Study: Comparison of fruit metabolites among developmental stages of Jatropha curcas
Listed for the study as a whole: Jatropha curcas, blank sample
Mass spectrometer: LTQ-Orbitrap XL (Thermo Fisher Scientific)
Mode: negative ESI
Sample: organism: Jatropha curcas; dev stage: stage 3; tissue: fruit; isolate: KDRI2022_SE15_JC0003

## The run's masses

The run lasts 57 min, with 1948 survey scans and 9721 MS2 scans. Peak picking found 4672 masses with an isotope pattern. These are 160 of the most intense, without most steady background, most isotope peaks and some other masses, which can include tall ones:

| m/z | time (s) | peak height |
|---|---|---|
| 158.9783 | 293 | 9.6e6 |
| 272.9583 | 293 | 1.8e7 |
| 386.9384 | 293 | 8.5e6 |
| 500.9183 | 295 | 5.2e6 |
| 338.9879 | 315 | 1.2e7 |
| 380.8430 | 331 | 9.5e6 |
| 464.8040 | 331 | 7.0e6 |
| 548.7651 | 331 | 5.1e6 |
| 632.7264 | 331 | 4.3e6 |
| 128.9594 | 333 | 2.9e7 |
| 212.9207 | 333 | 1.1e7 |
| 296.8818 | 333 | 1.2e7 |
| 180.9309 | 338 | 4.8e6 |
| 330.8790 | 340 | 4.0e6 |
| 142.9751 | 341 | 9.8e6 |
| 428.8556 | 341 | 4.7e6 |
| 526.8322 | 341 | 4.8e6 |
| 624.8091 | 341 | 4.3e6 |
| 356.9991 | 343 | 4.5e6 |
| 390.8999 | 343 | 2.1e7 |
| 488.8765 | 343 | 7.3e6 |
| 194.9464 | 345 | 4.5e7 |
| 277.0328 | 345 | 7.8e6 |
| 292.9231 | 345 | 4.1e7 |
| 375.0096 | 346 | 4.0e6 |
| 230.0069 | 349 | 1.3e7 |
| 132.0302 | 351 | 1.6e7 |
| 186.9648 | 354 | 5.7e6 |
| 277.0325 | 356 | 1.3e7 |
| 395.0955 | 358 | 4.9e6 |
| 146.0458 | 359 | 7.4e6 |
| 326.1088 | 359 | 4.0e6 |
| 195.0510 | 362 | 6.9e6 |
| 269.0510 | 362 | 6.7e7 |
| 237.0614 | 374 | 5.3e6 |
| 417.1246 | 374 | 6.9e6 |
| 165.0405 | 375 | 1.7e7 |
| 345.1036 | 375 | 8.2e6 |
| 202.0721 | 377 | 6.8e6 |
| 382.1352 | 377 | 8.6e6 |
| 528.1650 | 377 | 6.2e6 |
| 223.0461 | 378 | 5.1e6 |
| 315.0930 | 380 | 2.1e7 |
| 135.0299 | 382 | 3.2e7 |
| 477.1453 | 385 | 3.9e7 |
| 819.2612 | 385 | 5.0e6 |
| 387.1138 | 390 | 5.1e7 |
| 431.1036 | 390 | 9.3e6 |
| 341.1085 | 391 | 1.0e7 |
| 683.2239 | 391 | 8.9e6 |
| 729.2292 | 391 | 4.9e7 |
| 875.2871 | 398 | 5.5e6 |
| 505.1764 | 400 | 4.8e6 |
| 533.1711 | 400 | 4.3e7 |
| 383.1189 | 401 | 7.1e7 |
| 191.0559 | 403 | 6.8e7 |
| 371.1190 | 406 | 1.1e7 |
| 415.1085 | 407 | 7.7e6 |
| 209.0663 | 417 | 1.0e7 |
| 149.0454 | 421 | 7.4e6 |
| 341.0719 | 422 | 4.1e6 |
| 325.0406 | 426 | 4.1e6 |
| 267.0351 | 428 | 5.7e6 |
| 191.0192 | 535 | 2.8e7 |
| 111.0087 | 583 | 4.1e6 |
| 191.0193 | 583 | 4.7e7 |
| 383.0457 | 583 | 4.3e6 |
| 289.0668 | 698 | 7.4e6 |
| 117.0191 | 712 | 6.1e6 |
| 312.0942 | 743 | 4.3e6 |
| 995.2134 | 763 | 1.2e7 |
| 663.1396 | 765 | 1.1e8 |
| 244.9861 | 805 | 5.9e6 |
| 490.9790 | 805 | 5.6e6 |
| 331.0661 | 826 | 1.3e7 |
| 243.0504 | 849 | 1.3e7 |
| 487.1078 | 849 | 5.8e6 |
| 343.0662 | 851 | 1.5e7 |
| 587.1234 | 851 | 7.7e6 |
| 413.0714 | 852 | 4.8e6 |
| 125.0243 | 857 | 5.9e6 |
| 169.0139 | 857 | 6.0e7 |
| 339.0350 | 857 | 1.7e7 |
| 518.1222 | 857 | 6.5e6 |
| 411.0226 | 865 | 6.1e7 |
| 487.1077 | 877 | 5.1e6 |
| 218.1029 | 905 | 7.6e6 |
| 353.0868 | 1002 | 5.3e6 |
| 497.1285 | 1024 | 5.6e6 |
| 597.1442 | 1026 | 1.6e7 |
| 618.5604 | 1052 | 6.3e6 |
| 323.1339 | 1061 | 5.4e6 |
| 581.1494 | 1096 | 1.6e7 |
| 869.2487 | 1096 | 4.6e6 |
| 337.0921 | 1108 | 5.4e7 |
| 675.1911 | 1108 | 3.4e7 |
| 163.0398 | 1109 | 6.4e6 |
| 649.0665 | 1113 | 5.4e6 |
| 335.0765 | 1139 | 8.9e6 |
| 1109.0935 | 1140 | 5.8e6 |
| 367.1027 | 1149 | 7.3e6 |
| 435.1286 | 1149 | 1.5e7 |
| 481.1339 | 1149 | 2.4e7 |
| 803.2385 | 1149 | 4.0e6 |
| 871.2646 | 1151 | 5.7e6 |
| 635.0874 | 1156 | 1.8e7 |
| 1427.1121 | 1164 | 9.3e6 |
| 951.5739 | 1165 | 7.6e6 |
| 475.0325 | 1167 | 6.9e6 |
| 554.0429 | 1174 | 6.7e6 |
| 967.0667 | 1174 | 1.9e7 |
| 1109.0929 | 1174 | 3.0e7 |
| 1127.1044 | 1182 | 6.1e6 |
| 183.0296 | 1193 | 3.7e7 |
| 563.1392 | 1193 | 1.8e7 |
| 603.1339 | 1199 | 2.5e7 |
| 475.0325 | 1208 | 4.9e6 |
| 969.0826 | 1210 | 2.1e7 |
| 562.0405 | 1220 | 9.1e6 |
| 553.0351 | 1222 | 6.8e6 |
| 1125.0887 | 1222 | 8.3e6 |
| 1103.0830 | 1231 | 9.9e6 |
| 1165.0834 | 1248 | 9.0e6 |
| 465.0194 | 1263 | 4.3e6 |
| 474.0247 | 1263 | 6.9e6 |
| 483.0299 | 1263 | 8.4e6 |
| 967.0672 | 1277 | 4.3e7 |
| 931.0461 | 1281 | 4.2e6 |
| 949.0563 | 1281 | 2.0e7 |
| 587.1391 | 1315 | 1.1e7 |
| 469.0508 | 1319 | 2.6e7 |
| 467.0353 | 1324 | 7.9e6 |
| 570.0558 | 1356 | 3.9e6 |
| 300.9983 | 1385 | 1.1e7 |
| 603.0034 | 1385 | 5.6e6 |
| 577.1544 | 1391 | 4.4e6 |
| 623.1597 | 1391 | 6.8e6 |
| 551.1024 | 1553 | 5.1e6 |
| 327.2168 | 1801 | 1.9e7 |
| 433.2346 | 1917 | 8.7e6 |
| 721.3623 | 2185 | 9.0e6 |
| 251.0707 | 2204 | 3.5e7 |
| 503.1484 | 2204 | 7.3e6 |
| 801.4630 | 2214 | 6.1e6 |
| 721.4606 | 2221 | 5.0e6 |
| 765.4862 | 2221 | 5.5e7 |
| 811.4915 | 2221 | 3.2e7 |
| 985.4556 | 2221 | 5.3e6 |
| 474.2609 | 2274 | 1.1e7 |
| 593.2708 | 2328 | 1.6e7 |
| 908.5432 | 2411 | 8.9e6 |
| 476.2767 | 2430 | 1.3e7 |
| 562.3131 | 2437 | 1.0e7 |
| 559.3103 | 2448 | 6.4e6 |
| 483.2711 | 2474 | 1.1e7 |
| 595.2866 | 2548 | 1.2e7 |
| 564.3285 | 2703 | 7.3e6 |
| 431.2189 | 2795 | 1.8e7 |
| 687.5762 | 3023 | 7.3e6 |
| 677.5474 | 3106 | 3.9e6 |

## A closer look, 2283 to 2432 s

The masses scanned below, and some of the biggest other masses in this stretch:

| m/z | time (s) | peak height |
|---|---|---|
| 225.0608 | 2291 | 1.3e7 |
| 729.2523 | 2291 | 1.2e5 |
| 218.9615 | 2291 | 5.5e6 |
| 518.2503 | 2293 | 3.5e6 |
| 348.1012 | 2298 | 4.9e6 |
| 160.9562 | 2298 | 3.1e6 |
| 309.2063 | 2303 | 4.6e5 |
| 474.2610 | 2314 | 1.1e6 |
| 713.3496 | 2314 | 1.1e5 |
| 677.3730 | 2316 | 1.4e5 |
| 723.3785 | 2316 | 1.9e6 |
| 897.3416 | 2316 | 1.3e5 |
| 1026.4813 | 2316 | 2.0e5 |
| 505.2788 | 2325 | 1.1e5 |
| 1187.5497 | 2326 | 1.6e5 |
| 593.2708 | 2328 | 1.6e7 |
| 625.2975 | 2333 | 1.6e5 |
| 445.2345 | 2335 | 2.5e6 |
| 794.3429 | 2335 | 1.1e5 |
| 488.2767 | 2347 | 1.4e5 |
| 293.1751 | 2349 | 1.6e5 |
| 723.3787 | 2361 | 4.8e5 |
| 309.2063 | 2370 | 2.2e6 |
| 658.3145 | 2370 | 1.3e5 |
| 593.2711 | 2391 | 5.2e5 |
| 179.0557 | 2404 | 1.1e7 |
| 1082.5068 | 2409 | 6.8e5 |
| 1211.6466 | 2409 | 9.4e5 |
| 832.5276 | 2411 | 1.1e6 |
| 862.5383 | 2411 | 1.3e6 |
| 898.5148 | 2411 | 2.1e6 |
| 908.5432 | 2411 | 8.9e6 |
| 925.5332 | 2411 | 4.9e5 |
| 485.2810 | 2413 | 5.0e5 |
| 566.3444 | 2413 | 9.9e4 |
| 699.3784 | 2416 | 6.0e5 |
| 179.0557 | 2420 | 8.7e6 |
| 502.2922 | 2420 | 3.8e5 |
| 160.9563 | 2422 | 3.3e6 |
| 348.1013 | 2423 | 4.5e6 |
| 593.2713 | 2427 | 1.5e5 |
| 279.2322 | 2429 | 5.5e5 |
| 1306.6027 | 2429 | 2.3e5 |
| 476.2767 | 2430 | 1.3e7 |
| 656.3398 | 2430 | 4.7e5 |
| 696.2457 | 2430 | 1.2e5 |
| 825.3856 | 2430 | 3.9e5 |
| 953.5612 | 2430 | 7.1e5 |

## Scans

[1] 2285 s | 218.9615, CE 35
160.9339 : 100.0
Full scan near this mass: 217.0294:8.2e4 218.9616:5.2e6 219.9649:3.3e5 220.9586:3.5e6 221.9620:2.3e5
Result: Tentative composition C8H5Cl2O3-. Much of the strong signal is not assigned to this ion.

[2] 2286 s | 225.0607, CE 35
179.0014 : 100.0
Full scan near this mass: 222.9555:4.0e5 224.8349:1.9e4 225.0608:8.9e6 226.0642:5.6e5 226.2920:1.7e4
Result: Tentative composition C7H13O8-. This scan alone may not settle the call. Much of the strong signal is not assigned to this ion.

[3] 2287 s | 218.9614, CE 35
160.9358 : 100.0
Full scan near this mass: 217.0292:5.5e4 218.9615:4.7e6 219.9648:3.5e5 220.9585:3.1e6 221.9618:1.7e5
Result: The ion is C8H5Cl2O3-. This scan alone may not settle the call. Much of the strong signal is not assigned to this ion.

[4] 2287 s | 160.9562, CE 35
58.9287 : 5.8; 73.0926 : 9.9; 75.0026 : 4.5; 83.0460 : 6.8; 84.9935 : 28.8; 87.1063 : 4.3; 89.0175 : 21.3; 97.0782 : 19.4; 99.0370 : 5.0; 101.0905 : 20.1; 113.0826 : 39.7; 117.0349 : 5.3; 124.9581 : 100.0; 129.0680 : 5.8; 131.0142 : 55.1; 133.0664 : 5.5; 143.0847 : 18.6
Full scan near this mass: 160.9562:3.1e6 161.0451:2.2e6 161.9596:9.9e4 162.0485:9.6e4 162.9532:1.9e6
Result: Tentative composition C6H3Cl2O-. This scan alone may not settle the call. Much of the strong signal is not assigned to this ion.

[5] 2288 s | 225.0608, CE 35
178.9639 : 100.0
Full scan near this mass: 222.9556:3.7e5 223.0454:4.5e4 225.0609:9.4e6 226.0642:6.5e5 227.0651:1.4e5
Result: Tentative composition C7H13O8-. This scan alone may not settle the call. Much of the strong signal is not assigned to this ion.

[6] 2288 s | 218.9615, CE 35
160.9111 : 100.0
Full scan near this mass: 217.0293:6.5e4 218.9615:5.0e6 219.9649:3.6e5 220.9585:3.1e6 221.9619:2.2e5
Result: Tentative composition C8H5Cl2O3-. Much of the strong signal is not assigned to this ion.

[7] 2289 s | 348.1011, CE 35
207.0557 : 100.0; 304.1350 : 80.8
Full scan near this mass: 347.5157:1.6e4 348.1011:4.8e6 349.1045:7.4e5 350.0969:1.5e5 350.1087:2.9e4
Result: [M-H]- of C16H19N3O4S; a weak lead is Ampicillin, CC1(C)SC2C(NC(=O)C(N)c3ccccc3)C(=O)N2C1C(=O)O or something close to it.
Peak assignments: m/z 207.0557 C13H7N2O-

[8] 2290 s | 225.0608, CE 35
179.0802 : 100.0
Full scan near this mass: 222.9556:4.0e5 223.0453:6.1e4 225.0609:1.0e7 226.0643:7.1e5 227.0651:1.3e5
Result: Tentative composition C7H13O8-. This scan alone may not settle the call. Much of the strong signal is not assigned to this ion.

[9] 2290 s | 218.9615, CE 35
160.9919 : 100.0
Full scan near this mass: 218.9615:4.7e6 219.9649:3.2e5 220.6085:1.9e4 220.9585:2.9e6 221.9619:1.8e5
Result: Tentative composition C8H5Cl2O3-. Much of the strong signal is not assigned to this ion.

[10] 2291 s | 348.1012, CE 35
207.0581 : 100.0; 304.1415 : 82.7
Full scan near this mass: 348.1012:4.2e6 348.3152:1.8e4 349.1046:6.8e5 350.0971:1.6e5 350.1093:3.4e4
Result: [M-H]- of C16H19N3O4S; a weak lead is Ampicillin, CC1(C)SC2C(NC(=O)C(N)c3ccccc3)C(=O)N2C1C(=O)O or something close to it. This scan alone may not settle the call.

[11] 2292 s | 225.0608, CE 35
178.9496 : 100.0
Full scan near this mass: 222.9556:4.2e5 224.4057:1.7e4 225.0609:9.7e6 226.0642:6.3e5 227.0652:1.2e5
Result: Tentative composition C7H13O8-. This scan alone may not settle the call. Much of the strong signal is not assigned to this ion.

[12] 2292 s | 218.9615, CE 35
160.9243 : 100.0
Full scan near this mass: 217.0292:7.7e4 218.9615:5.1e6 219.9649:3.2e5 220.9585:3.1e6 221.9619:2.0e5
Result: The ion is C8H5Cl2O3-. This scan alone may not settle the call. Much of the strong signal is not assigned to this ion.

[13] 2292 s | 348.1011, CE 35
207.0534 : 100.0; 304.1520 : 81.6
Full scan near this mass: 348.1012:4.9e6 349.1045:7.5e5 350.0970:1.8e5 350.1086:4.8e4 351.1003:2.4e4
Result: [M-H]- of C16H19N3O4S; a weak lead is Ampicillin, CC1(C)SC2C(NC(=O)C(N)c3ccccc3)C(=O)N2C1C(=O)O or something close to it. This scan alone may not settle the call.

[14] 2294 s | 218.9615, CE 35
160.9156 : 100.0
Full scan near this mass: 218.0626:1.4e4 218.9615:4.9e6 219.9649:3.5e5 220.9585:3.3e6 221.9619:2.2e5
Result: Tentative composition C8H5Cl2O3-. This scan alone may not settle the call. Much of the strong signal is not assigned to this ion.

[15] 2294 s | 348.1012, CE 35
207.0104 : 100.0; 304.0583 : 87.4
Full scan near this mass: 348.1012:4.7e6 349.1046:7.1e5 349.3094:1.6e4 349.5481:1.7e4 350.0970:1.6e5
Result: [M-H]- of C16H19N3O4S; a weak lead is Ampicillin, CC1(C)SC2C(NC(=O)C(N)c3ccccc3)C(=O)N2C1C(=O)O or something close to it. This scan alone may not settle the call.

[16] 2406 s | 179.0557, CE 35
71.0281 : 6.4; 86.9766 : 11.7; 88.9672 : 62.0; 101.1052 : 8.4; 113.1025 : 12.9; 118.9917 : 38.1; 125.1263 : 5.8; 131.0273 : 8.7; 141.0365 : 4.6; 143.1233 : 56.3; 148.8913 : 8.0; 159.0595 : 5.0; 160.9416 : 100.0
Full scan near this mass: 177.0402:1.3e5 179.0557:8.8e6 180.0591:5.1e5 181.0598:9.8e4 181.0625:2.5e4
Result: Tentative composition C6H11O6-. This scan alone may not settle the call. Much of the strong signal is not assigned to this ion.

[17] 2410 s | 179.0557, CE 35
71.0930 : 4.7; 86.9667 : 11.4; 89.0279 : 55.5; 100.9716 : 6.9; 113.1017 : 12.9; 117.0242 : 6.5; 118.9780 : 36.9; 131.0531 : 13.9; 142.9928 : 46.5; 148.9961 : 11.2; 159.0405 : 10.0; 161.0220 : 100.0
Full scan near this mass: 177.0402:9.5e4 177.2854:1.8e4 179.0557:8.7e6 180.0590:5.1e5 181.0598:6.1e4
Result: Tentative composition C6H11O6-. This scan alone may not settle the call. Much of the strong signal is not assigned to this ion.

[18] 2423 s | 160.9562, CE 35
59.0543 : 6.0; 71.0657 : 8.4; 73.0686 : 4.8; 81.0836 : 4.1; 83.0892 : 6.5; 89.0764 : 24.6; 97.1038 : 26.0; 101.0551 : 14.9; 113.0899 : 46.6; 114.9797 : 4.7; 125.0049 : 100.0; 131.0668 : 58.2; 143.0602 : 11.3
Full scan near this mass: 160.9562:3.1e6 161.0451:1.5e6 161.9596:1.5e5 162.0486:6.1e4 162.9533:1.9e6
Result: Tentative composition C6H3Cl2O-. May be an in-source fragment. Much of the strong signal is not assigned to this ion.

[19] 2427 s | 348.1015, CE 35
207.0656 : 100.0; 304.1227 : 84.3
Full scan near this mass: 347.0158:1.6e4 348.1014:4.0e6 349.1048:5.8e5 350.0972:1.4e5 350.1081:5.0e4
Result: [M-H]- of C16H19N3O4S; probably Ampicillin, CC1(C)SC2C(NC(=O)C(N)c3ccccc3)C(=O)N2C1C(=O)O or a near isomer. This scan alone may not settle the call.
Peak assignments: m/z 207.0656 C11H11O4-
Possible structures for C16H19N3O4S [M-H]- (probability): Ampicillin, CC1(C)SC2C(NC(=O)C(N)c3ccccc3)C(=O)N2C1C(=O)O 0.16; Penicillin T, CC1(C)SC2C(NC(=O)Cc3ccc(N)cc3)C(=O)N2C1C(=O)O 0.03; none of these 0.81

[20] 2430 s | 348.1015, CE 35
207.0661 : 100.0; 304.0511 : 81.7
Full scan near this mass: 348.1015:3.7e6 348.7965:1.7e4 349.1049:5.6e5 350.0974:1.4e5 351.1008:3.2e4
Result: [M-H]- of C16H19N3O4S; a weak lead is Ampicillin, CC1(C)SC2C(NC(=O)C(N)c3ccccc3)C(=O)N2C1C(=O)O or something close to it. This scan alone may not settle the call.
Peak assignments: m/z 207.0661 C11H11O4-

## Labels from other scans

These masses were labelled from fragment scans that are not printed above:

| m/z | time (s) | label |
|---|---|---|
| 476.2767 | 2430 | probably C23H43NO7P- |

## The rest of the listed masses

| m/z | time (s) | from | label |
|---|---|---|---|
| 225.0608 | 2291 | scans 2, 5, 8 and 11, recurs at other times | tentatively C7H13O8- (the spectrum may be mixed) (perhaps background, or a peak's tail) |
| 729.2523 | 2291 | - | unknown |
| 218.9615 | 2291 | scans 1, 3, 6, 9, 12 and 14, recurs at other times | tentatively C8H5Cl2O3- (the spectrum may be mixed) (perhaps background, or a peak's tail) |
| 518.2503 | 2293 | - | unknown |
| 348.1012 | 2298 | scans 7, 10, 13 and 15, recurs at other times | tentatively Ampicillin or an isomer, C16H19N3O4S [M-H]- (perhaps background, or a peak's tail) |
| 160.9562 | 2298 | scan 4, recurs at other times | tentatively C6H3Cl2O- (the spectrum may be mixed) (perhaps background, or a peak's tail) |
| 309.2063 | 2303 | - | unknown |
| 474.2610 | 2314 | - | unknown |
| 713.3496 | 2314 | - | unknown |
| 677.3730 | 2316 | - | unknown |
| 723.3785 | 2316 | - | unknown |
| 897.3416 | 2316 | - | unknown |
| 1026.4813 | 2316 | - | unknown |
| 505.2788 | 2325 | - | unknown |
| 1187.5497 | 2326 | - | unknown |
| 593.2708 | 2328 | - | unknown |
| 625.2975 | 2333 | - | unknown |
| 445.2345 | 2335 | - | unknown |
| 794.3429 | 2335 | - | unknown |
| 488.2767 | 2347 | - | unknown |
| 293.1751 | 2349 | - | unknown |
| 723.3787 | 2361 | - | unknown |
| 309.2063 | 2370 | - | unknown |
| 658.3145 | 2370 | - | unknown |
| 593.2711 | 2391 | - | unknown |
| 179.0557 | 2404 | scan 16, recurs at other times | tentatively C6H11O6- (the spectrum may be mixed) (perhaps background, or a peak's tail) |
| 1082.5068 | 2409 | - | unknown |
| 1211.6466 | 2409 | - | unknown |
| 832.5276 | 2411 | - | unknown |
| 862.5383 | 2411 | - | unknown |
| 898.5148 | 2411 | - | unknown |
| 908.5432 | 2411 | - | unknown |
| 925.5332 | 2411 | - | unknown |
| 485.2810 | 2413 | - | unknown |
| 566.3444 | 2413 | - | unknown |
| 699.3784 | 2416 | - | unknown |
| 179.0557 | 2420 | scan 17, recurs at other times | tentatively C6H11O6- (the spectrum may be mixed) (perhaps background, or a peak's tail) |
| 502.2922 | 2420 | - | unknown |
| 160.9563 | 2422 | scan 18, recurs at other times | tentatively C6H3Cl2O- (the spectrum may be mixed) (perhaps background, or a peak's tail) |
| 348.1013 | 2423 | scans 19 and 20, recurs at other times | likely Ampicillin or an isomer, C16H19N3O4S [M-H]- (perhaps background, or a peak's tail) |
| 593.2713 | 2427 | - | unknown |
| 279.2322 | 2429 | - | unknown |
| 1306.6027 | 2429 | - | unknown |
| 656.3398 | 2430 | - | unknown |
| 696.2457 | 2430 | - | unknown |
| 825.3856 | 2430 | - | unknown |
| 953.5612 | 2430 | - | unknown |